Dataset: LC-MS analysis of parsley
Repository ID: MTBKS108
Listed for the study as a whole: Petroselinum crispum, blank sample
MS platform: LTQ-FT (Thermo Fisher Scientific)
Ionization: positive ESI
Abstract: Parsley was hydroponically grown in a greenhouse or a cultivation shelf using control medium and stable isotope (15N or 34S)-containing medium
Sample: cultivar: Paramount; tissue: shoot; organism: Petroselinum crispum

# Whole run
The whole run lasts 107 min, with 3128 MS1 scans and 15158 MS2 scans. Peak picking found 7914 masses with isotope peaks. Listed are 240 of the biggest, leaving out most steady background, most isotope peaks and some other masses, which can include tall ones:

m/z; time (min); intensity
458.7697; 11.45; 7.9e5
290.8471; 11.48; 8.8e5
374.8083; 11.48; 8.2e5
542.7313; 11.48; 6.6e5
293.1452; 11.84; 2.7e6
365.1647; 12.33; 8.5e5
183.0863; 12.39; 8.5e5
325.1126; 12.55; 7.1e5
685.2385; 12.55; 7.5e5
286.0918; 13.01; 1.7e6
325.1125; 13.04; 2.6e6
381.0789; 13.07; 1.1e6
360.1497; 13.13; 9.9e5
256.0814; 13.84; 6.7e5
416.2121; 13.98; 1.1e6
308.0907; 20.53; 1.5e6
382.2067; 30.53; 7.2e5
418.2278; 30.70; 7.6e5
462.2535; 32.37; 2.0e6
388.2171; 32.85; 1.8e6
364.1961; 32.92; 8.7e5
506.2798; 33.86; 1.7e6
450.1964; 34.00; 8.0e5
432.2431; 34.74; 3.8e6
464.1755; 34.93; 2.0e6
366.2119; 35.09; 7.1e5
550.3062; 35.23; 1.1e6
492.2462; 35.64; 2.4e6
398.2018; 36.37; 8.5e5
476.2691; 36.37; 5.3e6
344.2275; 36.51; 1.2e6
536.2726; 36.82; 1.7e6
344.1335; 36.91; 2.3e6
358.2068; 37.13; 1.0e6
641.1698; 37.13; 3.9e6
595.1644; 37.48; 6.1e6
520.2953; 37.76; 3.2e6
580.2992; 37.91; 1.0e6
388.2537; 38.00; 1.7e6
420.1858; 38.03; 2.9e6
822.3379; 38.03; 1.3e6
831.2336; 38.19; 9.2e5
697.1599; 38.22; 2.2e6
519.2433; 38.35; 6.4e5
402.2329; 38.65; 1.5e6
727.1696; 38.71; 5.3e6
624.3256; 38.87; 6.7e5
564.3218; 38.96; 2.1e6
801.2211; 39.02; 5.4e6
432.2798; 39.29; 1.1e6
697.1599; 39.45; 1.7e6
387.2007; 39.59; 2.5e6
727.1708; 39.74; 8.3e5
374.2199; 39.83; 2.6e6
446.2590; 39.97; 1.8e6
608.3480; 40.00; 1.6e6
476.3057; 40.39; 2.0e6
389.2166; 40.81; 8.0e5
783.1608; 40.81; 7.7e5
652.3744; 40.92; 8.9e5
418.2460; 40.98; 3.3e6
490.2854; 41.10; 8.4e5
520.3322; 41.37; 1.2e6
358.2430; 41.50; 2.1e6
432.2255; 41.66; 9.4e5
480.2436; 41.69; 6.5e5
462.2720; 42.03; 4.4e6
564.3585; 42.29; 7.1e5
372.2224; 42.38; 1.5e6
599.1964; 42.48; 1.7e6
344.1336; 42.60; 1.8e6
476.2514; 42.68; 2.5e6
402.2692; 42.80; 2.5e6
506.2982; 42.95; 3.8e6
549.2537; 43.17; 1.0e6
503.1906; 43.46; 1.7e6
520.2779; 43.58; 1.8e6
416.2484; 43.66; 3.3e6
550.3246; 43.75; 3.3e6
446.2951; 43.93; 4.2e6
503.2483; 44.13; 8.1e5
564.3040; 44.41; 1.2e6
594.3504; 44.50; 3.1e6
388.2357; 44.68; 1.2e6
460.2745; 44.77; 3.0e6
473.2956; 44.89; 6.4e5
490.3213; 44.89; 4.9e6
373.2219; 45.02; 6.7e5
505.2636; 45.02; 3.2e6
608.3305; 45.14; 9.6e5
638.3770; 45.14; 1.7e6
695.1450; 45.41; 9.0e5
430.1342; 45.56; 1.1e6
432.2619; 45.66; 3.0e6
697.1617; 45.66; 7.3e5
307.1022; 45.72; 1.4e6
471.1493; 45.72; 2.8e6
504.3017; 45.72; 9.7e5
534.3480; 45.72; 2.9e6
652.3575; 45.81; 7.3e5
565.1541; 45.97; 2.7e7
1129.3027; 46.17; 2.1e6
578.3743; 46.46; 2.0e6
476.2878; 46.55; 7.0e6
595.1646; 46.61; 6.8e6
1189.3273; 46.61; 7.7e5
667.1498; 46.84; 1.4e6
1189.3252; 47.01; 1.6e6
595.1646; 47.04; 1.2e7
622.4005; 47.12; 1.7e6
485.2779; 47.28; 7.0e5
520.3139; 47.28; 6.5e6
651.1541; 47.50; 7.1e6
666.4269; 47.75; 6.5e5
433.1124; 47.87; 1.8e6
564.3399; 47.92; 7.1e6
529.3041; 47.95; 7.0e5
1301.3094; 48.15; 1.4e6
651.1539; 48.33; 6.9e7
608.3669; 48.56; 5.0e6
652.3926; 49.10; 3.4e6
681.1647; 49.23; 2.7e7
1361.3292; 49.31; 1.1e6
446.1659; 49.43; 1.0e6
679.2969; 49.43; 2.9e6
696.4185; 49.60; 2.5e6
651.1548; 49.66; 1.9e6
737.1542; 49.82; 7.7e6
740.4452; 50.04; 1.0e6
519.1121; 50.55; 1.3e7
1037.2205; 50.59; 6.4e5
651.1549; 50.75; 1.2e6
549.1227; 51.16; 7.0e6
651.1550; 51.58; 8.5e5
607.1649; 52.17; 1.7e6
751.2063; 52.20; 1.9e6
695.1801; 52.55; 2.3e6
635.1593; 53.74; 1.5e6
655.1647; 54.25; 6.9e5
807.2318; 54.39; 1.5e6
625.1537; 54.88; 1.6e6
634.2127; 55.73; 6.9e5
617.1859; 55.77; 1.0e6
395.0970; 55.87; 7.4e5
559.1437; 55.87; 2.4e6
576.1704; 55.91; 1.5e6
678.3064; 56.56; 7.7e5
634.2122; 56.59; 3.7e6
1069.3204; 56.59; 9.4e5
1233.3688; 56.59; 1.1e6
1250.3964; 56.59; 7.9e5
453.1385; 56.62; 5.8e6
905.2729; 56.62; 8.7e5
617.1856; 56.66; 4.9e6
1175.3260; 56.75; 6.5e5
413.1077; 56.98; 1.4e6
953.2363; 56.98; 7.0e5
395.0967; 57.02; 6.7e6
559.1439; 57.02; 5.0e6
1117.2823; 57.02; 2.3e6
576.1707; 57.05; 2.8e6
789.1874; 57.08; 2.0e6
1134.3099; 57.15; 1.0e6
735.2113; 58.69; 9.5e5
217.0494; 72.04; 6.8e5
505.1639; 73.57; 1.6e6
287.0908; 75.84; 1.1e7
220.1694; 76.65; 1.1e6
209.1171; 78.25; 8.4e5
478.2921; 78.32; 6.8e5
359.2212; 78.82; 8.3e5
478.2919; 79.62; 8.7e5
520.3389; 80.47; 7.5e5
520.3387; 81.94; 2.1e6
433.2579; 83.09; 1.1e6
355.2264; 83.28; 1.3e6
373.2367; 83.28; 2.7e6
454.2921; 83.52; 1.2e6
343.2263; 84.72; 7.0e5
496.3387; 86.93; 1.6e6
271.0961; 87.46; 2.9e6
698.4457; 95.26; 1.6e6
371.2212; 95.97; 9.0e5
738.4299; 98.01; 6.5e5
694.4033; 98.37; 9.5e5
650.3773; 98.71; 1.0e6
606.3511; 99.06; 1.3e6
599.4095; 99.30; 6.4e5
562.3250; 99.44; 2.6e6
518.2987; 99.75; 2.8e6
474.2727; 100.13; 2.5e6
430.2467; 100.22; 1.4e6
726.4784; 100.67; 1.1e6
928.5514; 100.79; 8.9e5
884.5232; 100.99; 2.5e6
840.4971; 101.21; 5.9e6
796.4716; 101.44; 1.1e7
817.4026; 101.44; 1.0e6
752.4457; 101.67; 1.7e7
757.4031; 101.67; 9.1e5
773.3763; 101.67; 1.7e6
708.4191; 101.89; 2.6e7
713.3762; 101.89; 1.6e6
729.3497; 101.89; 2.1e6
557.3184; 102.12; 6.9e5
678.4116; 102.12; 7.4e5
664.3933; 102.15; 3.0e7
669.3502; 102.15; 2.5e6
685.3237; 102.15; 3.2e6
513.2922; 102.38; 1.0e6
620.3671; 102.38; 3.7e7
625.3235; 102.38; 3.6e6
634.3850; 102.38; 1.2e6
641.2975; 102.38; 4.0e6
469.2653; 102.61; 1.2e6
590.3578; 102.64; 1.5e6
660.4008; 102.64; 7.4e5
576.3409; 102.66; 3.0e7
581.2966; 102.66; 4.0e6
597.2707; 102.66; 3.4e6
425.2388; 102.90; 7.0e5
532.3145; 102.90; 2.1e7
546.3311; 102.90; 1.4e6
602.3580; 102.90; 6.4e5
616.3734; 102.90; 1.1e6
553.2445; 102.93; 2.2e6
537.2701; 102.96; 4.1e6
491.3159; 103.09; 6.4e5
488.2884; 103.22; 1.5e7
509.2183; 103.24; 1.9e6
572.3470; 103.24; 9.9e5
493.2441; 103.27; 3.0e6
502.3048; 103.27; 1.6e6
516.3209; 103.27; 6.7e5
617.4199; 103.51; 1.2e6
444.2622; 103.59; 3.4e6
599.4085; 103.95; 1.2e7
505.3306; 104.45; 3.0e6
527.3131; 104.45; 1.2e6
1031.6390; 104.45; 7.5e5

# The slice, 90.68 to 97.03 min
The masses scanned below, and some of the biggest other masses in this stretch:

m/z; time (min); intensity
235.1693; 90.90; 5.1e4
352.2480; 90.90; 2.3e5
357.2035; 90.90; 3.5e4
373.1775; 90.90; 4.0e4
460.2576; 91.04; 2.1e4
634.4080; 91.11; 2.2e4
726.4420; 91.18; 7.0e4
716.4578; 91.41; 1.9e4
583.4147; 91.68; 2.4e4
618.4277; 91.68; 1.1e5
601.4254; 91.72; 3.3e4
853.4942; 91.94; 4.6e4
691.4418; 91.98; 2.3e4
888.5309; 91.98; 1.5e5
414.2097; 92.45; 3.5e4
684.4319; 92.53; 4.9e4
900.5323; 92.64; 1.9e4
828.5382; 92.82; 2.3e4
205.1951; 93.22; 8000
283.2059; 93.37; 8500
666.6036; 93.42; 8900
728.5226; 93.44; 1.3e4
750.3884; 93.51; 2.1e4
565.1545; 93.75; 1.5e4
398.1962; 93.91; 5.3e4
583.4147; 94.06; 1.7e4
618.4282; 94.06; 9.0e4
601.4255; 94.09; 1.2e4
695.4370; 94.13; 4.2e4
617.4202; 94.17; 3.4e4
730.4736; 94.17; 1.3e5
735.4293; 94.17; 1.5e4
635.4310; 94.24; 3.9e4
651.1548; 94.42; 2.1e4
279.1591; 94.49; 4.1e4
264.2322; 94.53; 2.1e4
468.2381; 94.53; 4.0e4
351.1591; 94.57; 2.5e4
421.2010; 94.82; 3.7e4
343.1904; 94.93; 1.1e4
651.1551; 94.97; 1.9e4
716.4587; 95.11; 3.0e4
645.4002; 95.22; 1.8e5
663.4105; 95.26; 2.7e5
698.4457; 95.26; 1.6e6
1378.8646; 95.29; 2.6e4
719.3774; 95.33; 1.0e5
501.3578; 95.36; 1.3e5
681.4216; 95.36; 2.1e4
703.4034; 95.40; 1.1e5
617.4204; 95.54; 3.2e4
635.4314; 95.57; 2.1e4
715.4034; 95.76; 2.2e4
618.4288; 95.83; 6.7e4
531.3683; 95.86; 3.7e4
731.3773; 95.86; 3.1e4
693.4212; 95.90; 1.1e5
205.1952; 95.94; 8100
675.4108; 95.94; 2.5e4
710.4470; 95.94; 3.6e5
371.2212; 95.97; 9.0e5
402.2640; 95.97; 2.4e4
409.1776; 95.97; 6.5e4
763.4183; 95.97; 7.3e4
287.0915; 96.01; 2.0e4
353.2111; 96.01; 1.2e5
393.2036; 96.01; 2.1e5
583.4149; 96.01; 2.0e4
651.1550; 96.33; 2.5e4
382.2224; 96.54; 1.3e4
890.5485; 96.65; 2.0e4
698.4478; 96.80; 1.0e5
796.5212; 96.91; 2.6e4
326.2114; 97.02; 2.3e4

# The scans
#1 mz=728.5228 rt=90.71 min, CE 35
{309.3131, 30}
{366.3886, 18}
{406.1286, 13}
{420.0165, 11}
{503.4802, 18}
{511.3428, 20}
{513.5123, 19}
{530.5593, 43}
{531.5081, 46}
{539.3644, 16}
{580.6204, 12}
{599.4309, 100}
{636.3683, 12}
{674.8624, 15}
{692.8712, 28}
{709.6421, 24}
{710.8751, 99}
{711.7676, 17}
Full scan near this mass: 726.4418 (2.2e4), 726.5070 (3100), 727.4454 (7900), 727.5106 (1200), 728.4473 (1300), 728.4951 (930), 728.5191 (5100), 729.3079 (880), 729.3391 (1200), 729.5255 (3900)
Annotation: Tentative composition C40H75NO8P+.

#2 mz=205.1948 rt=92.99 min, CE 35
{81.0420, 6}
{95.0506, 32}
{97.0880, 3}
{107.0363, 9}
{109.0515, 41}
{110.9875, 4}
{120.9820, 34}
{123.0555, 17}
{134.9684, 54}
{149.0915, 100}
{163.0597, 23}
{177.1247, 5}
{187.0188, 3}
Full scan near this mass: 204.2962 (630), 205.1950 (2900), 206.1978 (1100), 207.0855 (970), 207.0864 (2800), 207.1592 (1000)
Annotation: No formula scored well. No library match.

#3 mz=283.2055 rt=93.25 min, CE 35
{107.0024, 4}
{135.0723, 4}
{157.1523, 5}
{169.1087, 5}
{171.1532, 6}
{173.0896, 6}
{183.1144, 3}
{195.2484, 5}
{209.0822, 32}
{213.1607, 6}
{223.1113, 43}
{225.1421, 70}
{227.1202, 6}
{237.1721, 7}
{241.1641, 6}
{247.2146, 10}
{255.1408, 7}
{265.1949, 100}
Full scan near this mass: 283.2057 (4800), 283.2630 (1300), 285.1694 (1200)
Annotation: Tentative composition C20H27O+. Some main peaks are unassigned, so the spectrum may be mixed.

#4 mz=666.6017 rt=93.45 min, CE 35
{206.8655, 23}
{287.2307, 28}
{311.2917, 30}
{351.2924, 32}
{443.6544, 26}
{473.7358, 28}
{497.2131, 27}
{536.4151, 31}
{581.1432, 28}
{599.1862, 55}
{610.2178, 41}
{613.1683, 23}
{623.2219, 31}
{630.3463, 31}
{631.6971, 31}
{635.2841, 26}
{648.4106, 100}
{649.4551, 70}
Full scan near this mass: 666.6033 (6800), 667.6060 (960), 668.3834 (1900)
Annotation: Tentative composition C41H80NO5+. Some main peaks are unassigned, so the spectrum may be mixed.

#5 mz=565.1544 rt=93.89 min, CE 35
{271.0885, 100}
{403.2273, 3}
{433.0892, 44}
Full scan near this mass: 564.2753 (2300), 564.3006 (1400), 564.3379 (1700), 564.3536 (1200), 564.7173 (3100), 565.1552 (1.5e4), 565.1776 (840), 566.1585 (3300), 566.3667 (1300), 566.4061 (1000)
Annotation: Ranked ion formulas (unconfirmed): C30H31O7P2+ 0.28. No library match.

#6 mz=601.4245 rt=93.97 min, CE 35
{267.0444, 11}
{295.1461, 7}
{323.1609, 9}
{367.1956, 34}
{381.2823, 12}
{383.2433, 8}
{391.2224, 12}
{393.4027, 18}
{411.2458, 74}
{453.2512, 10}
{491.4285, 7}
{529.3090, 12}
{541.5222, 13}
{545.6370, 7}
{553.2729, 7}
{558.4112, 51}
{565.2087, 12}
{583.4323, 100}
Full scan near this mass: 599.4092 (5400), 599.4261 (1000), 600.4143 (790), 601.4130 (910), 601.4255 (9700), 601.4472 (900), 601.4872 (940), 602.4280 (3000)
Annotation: Tentative composition C40H57O4+. A better scan would help confirm this. Some main peaks are unassigned, so the spectrum may be mixed.

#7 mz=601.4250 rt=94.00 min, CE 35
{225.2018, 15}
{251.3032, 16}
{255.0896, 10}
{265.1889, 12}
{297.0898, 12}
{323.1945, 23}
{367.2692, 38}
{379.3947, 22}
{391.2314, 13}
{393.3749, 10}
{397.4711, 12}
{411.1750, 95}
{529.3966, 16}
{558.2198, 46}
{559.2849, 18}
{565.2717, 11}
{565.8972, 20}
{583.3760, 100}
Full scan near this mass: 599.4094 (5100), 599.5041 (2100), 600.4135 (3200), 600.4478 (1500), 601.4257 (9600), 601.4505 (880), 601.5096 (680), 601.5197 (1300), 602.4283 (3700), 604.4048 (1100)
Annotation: Tentative composition C40H57O4+. Some main peaks are unassigned, so the spectrum may be mixed.

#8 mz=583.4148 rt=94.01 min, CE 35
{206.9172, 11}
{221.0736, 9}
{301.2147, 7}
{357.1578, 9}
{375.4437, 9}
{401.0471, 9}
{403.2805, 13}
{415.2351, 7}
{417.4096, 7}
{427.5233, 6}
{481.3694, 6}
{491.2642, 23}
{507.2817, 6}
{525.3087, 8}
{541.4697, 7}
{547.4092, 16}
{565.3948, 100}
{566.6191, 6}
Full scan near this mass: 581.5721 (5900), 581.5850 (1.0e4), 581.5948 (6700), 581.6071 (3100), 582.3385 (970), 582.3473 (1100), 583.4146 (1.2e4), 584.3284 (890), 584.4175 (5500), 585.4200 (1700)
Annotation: Tentative composition C40H55O3+. This ion alone may not settle the call. Some main peaks are unassigned, so the spectrum may be mixed.

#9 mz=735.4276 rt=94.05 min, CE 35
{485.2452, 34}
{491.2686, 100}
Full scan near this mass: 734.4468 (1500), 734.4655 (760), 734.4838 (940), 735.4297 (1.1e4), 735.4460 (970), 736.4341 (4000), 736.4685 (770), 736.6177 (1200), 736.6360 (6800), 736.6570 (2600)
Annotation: Ranked ion formulas (unconfirmed): C35H63N2O14+ 0.17. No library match.

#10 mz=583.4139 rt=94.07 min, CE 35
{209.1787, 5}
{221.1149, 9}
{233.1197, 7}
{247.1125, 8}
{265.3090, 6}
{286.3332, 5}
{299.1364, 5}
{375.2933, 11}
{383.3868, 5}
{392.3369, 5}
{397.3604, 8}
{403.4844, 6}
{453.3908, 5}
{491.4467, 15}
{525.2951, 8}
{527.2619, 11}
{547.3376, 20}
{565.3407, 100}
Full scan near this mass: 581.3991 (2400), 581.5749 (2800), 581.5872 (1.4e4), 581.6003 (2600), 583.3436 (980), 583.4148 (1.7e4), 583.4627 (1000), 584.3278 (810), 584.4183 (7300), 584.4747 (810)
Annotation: Tentative composition C40H55O3+. This ion alone may not settle the call. Some main peaks are unassigned, so the spectrum may be mixed.

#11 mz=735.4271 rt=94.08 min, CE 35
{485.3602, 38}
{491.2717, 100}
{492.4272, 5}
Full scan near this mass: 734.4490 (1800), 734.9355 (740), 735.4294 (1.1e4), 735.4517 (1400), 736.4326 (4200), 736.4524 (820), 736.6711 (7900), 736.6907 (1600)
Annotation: Ranked ion formulas (unconfirmed): C35H63N2O14+ 0.16. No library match.

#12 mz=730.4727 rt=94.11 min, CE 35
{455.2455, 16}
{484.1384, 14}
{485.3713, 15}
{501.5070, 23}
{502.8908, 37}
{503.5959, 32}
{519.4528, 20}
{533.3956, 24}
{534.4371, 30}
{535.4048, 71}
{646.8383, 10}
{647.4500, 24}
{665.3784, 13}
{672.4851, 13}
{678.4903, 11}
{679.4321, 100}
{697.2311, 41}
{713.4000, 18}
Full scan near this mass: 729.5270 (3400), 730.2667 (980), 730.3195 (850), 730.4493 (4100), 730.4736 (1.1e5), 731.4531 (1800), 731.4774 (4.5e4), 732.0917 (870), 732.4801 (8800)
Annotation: Tentative composition C38H68NO12+.

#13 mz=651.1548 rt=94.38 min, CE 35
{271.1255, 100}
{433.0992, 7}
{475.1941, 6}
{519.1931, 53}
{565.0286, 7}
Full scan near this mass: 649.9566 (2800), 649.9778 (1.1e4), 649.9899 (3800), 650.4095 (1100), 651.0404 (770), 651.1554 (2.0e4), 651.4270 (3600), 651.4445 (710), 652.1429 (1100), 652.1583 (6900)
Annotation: Ranked ion formulas (unconfirmed): C22H36O20P+ 0.10. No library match.

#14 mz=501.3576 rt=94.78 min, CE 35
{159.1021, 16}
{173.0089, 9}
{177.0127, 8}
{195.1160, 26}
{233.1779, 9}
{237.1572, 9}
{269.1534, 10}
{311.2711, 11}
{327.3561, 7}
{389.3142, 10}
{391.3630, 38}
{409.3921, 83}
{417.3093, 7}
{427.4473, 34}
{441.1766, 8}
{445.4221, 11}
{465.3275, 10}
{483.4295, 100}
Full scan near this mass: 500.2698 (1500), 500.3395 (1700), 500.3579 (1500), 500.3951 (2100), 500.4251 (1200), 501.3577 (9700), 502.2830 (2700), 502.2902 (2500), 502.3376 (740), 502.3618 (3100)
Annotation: Tentative composition C31H49O5+. Some main peaks are unassigned, so the spectrum may be mixed.

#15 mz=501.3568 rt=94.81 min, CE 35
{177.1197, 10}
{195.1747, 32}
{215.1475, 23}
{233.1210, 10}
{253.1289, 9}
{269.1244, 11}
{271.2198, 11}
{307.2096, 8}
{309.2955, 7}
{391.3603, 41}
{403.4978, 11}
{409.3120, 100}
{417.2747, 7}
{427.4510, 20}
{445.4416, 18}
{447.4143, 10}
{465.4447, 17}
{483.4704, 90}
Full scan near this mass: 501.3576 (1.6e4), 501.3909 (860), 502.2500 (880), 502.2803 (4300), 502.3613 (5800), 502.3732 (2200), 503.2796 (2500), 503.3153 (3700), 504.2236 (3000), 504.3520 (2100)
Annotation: Tentative composition C31H49O5+. Some main peaks are unassigned, so the spectrum may be mixed.

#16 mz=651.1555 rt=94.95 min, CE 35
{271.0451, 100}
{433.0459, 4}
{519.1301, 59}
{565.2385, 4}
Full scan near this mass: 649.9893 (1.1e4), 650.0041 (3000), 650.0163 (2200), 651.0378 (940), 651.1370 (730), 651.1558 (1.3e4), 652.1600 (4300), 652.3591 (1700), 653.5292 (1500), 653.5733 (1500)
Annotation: Formula only (level 4): C29H30O17, [M+H]+.
Assigned peaks: 271.0451 = C11H11O8+; 519.1301 = C28H23O10+

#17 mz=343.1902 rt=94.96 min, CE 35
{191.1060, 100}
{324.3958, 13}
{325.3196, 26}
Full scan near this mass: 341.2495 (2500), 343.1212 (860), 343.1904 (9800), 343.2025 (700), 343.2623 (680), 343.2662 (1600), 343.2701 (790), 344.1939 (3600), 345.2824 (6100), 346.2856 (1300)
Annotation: Tentative composition C21H27O4+. (p = 0.65).
Assigned peaks: 191.1060 = C12H15O2+ loss of C9H12O2

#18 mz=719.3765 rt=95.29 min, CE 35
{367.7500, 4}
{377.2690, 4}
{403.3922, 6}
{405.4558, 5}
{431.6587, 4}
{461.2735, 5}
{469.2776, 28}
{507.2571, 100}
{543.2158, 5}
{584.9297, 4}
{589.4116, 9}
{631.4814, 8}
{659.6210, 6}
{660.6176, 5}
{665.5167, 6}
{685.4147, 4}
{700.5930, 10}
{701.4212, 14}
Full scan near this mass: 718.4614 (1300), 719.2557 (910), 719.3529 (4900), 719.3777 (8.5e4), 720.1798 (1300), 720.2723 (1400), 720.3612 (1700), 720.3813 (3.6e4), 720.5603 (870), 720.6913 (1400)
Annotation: Ranked ion formulas (unconfirmed): C42H55O10+ 0.09. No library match.

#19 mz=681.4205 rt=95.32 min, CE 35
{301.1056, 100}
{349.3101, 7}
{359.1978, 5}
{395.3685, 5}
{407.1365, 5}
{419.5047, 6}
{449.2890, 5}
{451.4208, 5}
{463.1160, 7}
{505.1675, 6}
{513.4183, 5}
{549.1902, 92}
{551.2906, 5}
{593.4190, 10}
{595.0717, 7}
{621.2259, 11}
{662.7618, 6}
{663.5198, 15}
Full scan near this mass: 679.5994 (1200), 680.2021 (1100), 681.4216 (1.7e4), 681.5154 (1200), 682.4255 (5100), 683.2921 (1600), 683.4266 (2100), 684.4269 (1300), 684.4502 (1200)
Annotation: Tentative composition C37H61O11+. Some main peaks are unassigned, so the spectrum may be mixed.

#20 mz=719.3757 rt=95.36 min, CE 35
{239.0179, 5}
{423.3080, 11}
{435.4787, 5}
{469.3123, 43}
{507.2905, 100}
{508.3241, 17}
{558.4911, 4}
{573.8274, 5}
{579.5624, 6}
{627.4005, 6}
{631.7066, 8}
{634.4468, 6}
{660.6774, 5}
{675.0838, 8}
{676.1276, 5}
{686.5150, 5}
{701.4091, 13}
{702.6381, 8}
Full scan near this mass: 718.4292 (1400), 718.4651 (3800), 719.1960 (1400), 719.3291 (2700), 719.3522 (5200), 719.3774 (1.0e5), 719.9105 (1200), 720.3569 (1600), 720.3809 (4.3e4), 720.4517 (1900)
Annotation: Appears at about the same time as scan 19, and together they fit one molecule, C37H60O11, as [M+H]+ there and [M+K]+ here. Without that clue: Ranked ion formulas (unconfirmed): C37H55N2O12+ 0.11. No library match.

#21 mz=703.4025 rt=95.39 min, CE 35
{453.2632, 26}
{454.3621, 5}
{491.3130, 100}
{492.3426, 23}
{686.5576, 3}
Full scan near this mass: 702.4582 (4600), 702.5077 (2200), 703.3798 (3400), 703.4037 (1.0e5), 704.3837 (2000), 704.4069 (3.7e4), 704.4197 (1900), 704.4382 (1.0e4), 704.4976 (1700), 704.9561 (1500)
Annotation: Comes out with scan 19, and the two masses fit one molecule, C37H60O11, as [M+H]+ there and [M+Na]+ here. Without that clue: Ranked ion formulas (unconfirmed): C37H60NaO11+ 0.65. If right, neutral C37H60O11, [M+Na]+. Under C37H60NaO11+: assigned ions: 491.3130 C30H44NaO4+, 453.2632 C26H38NaO5+. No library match.

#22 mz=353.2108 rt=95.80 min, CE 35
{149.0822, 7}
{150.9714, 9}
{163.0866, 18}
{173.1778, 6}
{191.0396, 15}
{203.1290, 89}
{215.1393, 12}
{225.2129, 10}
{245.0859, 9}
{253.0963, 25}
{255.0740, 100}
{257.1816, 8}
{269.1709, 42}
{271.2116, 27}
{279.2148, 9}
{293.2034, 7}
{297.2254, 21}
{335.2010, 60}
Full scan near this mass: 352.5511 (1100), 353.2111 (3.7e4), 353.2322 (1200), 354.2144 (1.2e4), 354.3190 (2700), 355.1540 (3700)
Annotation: Precursor loses H2O to 335.2010. No formula scored well. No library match.

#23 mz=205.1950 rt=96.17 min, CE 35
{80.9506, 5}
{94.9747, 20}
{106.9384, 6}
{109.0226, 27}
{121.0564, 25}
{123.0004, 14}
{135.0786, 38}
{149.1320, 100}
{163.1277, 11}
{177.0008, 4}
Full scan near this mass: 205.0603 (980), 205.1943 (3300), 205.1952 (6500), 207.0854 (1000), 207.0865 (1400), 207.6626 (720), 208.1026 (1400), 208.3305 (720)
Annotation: Tentative composition C15H25+. Some main peaks are unassigned, so the spectrum may be mixed.

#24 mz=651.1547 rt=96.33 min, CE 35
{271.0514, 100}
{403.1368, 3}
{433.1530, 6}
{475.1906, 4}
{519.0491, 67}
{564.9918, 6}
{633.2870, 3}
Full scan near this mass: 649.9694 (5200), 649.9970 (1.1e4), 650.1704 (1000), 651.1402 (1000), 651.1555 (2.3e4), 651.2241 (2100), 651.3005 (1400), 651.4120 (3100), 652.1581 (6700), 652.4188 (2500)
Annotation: Ranked ion formulas (unconfirmed): C21H37N2O17P2+ 0.11. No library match.

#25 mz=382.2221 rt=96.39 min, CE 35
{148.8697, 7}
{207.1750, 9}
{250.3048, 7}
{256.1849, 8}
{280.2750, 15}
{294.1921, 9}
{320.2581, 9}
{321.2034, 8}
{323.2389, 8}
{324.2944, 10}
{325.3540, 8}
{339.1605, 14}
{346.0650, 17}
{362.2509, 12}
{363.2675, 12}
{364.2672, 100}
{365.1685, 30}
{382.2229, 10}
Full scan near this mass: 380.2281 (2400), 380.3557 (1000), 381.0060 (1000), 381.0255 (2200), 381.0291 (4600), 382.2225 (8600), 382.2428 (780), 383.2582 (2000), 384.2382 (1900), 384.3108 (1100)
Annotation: Tentative composition C20H32NO6+. A better scan would help confirm this. Some main peaks are unassigned, so the spectrum may be mixed.

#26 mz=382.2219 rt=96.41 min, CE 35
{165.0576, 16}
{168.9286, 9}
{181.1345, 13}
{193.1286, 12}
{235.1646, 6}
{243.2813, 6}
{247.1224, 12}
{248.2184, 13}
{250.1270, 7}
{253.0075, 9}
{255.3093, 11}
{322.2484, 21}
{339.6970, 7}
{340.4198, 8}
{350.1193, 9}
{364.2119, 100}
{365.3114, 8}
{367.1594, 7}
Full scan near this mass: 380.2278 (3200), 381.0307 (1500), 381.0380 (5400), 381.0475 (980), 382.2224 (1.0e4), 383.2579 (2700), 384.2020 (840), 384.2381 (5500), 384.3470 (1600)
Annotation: Tentative composition C20H32NO6+. (p = 0.85).
Assigned peaks: 165.0576 = C12H7N+•; 364.2119 = C20H30NO5+ loss of H2O

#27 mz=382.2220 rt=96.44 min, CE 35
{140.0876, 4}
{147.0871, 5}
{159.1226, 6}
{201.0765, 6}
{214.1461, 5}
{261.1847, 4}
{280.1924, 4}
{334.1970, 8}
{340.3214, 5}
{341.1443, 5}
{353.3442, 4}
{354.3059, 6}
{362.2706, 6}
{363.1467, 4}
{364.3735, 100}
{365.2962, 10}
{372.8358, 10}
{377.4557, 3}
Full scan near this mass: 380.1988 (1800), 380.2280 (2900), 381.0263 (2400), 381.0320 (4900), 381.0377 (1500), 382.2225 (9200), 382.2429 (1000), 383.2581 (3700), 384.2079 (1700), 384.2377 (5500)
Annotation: Tentative composition C20H32NO6+. A better scan would help confirm this. Some main peaks are unassigned, so the spectrum may be mixed.

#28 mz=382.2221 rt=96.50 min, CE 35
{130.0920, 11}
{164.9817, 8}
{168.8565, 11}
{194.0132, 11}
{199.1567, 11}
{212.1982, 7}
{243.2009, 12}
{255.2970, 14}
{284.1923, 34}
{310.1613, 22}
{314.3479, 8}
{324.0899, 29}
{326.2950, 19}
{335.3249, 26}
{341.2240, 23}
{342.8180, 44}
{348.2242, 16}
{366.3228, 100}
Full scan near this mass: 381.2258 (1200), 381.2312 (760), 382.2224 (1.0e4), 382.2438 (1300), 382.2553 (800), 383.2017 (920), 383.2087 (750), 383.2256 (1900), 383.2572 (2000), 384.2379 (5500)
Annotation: Tentative composition C20H32NO6+. A better scan would help confirm this. Some main peaks are unassigned, so the spectrum may be mixed.

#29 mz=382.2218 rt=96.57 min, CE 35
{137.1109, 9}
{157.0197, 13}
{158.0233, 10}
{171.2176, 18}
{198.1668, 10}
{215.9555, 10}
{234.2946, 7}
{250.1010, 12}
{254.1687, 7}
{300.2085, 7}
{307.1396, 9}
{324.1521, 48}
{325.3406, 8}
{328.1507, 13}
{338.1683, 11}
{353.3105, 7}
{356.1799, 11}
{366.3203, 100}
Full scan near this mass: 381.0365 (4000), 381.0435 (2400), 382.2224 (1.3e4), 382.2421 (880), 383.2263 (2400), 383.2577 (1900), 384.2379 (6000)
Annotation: Tentative composition C20H32NO6+. A better scan would help confirm this. Some main peaks are unassigned, so the spectrum may be mixed.

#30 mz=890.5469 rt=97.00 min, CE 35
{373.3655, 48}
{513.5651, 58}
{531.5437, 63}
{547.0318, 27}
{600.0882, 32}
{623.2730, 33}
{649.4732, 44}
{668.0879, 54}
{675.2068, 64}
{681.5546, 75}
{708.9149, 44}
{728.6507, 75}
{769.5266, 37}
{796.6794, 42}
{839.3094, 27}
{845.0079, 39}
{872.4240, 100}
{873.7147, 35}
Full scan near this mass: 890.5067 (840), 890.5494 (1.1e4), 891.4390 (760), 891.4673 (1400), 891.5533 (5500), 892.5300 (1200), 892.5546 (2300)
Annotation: Tentative composition C45H80NO16+. Some main peaks are unassigned, so the spectrum may be mixed.

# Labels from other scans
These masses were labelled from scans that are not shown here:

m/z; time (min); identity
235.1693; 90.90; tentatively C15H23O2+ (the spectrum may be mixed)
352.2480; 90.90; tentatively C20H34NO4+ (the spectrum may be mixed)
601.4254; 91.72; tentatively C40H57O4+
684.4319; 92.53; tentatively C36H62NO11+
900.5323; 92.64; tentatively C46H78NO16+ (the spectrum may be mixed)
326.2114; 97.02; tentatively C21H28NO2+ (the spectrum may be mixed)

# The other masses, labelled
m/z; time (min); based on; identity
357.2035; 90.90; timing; probably [M+Na]+ of the molecule that gives 352.2480 (tentatively C20H30O4)
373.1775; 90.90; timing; probably [M+K]+ of the molecule that gives 352.2480 (tentatively C20H30O4)
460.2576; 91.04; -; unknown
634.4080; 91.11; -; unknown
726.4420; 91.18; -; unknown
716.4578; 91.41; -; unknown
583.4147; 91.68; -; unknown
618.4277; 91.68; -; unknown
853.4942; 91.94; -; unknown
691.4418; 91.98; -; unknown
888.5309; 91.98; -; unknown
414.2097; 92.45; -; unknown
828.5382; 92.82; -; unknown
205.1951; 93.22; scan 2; unknown
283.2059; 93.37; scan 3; tentatively C20H27O+ (the spectrum may be mixed)
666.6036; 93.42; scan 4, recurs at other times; tentatively C41H80NO5+ (the spectrum may be mixed) (perhaps background, or a peak's tail)
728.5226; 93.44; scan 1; tentatively C40H75NO8P+
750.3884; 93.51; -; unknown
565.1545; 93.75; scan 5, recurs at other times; unknown (perhaps background, or a peak's tail)
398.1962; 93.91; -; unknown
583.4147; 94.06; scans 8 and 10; tentatively C40H55O3+ (the spectrum may be mixed)
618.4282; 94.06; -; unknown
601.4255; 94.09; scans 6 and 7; tentatively C40H57O4+ (the spectrum may be mixed)
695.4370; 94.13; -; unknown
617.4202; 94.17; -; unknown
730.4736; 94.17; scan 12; tentatively C38H68NO12+
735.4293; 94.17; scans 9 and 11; unknown
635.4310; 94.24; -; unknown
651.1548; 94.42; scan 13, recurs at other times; unknown (perhaps background, or a peak's tail)
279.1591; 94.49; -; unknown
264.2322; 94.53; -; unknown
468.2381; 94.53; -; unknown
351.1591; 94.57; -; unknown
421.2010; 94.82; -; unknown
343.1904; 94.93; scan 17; tentatively C21H27O4+
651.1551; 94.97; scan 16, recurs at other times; probably C29H30O17 [M+H]+ (perhaps background, or a peak's tail)
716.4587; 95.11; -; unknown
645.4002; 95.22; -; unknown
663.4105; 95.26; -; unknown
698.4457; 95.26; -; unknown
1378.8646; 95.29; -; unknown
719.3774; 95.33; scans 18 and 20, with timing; probably [M+K]+ of the molecule that gives 681.4216 (tentatively C37H60O11)
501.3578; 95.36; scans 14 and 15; tentatively C31H49O5+ (the spectrum may be mixed)
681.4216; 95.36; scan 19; tentatively C37H61O11+ (the spectrum may be mixed), which with 703.4034 and 719.3774 fits [M+H]+ of C37H60O11
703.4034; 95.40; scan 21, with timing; probably [M+Na]+ of the molecule that gives 681.4216 (tentatively C37H60O11)
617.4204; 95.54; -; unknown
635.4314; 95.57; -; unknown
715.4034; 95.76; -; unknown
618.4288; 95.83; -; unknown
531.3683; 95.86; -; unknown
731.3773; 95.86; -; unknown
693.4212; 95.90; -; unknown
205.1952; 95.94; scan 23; tentatively C15H25+ (the spectrum may be mixed)
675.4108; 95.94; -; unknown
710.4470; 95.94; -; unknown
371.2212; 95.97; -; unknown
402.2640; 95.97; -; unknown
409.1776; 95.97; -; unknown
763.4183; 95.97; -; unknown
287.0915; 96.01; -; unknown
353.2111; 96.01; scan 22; unknown
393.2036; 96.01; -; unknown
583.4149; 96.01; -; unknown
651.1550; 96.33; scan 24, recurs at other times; unknown (perhaps background, or a peak's tail)
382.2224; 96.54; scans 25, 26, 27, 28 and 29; tentatively C20H32NO6+ (the spectrum may be mixed)
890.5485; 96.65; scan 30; tentatively C45H80NO16+ (the spectrum may be mixed)
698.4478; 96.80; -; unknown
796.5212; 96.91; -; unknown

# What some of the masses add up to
- At 90.90 min, 3 masses probably come from one molecule, C20H30O4: 352.2480 [M+NH4]+, 357.2035 [M+Na]+ and 373.1775 [M+K]+.
- At 95.36 min, 3 masses probably come from one molecule, C37H60O11: 681.4216 [M+H]+, 703.4034 [M+Na]+ and 719.3774 [M+K]+.